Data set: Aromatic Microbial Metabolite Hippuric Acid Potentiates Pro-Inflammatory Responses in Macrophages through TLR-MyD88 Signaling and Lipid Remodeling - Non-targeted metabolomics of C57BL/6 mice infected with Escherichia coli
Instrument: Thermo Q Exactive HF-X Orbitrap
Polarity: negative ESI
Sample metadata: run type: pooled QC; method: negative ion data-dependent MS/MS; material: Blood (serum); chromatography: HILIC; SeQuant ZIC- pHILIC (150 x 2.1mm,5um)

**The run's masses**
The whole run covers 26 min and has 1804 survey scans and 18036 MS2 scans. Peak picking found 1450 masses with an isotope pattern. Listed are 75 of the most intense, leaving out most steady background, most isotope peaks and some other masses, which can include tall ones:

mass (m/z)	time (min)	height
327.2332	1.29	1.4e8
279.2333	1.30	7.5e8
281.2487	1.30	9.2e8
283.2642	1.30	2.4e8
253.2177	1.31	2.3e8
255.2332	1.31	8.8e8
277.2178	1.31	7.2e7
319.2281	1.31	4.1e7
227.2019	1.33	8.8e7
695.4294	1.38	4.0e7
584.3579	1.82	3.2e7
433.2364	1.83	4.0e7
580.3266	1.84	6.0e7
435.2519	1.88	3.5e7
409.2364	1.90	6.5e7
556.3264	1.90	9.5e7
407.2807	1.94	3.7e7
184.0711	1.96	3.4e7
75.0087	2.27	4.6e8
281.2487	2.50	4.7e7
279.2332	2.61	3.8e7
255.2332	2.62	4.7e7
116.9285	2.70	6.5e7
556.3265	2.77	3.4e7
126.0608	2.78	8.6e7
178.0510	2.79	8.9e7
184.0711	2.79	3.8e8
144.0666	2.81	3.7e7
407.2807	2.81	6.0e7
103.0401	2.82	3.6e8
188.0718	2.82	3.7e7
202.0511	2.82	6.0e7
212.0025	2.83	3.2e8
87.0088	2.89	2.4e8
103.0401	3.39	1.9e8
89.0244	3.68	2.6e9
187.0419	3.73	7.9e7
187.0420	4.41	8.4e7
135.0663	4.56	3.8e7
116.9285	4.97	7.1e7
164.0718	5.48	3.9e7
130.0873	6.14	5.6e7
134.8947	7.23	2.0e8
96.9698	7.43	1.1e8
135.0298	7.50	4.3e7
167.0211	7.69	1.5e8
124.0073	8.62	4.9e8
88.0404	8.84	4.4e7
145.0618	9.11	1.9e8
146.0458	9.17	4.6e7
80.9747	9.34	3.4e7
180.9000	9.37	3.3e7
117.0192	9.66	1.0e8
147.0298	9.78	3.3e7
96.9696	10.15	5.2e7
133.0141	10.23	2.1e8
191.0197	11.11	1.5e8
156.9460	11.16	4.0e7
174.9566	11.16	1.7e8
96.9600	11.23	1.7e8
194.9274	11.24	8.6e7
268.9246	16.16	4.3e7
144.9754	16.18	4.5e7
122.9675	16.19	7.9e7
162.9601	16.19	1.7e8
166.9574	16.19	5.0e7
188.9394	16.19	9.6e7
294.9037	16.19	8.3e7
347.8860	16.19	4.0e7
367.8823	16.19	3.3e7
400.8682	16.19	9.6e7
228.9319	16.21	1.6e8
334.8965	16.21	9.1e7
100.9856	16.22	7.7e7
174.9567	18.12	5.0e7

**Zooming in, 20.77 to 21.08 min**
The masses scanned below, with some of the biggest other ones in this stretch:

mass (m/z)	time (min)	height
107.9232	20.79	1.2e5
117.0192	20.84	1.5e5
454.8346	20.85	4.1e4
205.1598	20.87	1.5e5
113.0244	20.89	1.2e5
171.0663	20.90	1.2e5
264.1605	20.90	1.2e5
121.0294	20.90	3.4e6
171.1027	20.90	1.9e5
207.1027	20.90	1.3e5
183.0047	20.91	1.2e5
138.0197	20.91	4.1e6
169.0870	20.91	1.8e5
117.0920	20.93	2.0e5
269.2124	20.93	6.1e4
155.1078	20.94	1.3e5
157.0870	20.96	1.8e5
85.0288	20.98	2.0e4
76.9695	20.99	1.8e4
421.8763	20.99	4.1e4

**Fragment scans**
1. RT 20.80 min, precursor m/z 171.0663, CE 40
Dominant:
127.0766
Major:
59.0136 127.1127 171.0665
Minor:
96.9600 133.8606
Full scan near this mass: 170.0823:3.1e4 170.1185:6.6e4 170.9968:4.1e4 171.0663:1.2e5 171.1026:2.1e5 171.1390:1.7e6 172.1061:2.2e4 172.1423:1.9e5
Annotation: Composition C8H11O4-; not identified further. Confidence 1.00.
Fragment ions:
  171.0665 = precursor
  127.0766 = C7H11O2-
  59.0136 = C2H3O2-

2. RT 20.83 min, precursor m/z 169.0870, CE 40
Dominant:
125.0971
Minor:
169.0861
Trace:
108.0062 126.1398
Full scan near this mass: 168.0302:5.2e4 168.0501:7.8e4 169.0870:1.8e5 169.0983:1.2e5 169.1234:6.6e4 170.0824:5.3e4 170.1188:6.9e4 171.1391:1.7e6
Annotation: Likely formula C9H14O3 ([M-H]-, ion C9H13O3-). Confidence 0.90.
Fragment ions:
  169.0861 = precursor
  125.0971 = C8H13O-

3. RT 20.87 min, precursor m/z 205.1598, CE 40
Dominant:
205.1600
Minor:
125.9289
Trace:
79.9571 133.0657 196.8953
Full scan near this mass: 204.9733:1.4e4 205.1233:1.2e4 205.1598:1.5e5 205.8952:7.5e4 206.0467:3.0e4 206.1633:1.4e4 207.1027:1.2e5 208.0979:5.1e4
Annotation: Composition C14H21O-; not identified further. This scan alone may not settle the call.

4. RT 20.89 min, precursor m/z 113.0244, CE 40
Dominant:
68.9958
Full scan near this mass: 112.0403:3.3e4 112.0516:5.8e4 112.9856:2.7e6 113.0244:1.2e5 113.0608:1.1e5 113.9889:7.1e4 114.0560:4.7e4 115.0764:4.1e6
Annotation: Likely formula C5H6O3 ([M-H]-, ion C5H5O3-). Some main peaks are unassigned, so the spectrum may be mixed. The spectrum may be mixed.

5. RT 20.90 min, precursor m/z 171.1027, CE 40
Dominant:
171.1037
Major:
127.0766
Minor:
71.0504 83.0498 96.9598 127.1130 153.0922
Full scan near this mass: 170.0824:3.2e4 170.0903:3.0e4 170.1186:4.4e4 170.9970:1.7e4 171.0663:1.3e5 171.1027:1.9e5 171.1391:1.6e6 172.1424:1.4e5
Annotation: Tentative composition C9H15O3-. Confidence 0.90. The spectrum may be mixed.
Fragment ions:
  171.1037 = precursor
  153.0922 = C9H13O2-
  127.1130 = C8H15O-
  127.0766 = C7H11O2-
  83.0498 = C5H7O-
  71.0504 = C4H7O-

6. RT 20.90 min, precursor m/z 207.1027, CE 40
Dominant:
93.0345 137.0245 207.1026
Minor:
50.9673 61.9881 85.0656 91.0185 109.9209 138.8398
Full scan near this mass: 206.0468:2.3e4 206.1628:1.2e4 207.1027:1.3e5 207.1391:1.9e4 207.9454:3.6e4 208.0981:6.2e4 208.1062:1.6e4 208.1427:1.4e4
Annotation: Composition C12H15O3-; not identified further. Confidence 1.00. Likely class: Benzene and substituted derivatives.
Fragment ions:
  207.1026 = precursor
  137.0245 = C7H5O3-
  93.0345 = C6H5O-
  85.0656 = C5H9O-

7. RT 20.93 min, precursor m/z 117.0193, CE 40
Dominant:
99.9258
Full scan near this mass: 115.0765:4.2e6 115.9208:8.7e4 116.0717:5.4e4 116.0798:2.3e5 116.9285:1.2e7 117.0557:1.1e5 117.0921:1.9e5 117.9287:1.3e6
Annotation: Tentative composition C4H5O4-. The spectrum may be mixed.

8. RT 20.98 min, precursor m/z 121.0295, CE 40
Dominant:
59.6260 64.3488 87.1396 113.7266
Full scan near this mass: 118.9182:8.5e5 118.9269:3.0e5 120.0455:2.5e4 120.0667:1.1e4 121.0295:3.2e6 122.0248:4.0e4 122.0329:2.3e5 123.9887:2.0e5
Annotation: Composition C7H5O2-; not identified further. Possibly formed in the source. Some main peaks are unassigned, so the spectrum may be mixed.

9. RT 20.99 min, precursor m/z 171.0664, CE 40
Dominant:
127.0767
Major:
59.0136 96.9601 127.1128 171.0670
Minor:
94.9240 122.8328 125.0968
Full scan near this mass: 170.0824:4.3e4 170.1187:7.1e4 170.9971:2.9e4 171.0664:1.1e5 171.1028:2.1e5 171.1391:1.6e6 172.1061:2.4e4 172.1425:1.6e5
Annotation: Composition C8H11O4-; not identified further. Confidence 0.96.
Fragment ions:
  171.0670 = precursor
  127.0767 = C7H11O2-
  59.0136 = C2H3O2-

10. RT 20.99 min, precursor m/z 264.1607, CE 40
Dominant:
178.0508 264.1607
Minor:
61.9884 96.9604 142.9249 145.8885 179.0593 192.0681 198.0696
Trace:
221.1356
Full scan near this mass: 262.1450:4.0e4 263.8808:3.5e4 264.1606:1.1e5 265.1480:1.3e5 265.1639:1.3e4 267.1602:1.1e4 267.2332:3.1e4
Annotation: Composition C15H22NO3-; not identified further. Confidence 0.99.
Fragment ions:
  264.1607 = precursor
  178.0508 = C9H8NO3-

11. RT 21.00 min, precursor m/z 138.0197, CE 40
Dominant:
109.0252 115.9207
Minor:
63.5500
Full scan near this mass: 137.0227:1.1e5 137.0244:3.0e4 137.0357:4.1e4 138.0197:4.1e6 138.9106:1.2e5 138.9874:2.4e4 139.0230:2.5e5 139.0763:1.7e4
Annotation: Likely formula C6H5NO3 ([M-H]-, ion C6H4NO3-). Some main peaks are unassigned, so the spectrum may be mixed.

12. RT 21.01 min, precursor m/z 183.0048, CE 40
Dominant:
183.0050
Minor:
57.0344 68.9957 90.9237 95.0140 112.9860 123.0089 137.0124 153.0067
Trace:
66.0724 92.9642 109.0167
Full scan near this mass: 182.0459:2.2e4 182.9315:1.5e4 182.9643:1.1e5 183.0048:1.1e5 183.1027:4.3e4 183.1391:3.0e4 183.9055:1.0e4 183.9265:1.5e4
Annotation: Likely formula C6H4N2O5 ([M-H]-, ion C6H3N2O5-). The spectrum may be mixed.

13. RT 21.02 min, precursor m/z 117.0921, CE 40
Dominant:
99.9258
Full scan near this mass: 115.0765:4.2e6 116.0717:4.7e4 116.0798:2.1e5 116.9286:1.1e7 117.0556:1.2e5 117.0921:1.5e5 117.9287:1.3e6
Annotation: Tentative composition C6H13O2-. The spectrum may be mixed.

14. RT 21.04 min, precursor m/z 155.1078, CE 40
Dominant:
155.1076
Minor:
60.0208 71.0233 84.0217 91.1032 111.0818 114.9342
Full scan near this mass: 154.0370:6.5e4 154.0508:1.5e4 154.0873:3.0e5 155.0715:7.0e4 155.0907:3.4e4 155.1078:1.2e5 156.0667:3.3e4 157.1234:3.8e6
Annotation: Tentative composition C9H15O2-. Confidence 0.90.
Fragment ions:
  155.1076 = precursor
  111.0818 = C7H11O-

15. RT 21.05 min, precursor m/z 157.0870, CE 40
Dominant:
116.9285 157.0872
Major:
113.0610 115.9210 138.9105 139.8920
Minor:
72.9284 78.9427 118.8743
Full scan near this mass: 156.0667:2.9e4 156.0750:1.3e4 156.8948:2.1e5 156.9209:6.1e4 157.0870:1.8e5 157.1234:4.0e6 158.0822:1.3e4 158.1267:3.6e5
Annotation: Likely formula C8H14O3 ([M-H]-, ion C8H13O3-). The spectrum may be mixed.

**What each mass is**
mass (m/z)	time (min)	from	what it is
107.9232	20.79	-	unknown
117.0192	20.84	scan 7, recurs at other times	tentatively C4H5O4- (the spectrum may be mixed) (perhaps background, or a peak's tail)
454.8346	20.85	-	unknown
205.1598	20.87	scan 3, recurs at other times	probably C14H21O- (perhaps background, or a peak's tail)
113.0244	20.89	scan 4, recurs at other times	probably C5H6O3 [M-H]- (the spectrum may be mixed) (perhaps background, or a peak's tail)
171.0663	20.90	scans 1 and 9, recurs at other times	C8H11O4- (perhaps background, or a peak's tail)
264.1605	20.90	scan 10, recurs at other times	C15H22NO3- (perhaps background, or a peak's tail)
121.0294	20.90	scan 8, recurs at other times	probably C7H5O2- (the spectrum may be mixed) (perhaps background, or a peak's tail)
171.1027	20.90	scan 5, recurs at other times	tentatively C9H15O3- (the spectrum may be mixed) (perhaps background, or a peak's tail)
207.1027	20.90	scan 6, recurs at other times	C12H15O3- (perhaps background, or a peak's tail)
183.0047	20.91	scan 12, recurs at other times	probably C6H4N2O5 [M-H]- (the spectrum may be mixed) (perhaps background, or a peak's tail)
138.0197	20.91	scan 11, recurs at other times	probably C6H5NO3 [M-H]- (the spectrum may be mixed) (perhaps background, or a peak's tail)
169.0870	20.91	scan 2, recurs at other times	probably C9H14O3 [M-H]- (perhaps background, or a peak's tail)
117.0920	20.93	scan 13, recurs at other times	tentatively C6H13O2- (the spectrum may be mixed) (perhaps background, or a peak's tail)
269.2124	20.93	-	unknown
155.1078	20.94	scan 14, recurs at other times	tentatively C9H15O2- (perhaps background, or a peak's tail)
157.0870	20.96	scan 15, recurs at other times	probably C8H14O3 [M-H]- (the spectrum may be mixed) (perhaps background, or a peak's tail)
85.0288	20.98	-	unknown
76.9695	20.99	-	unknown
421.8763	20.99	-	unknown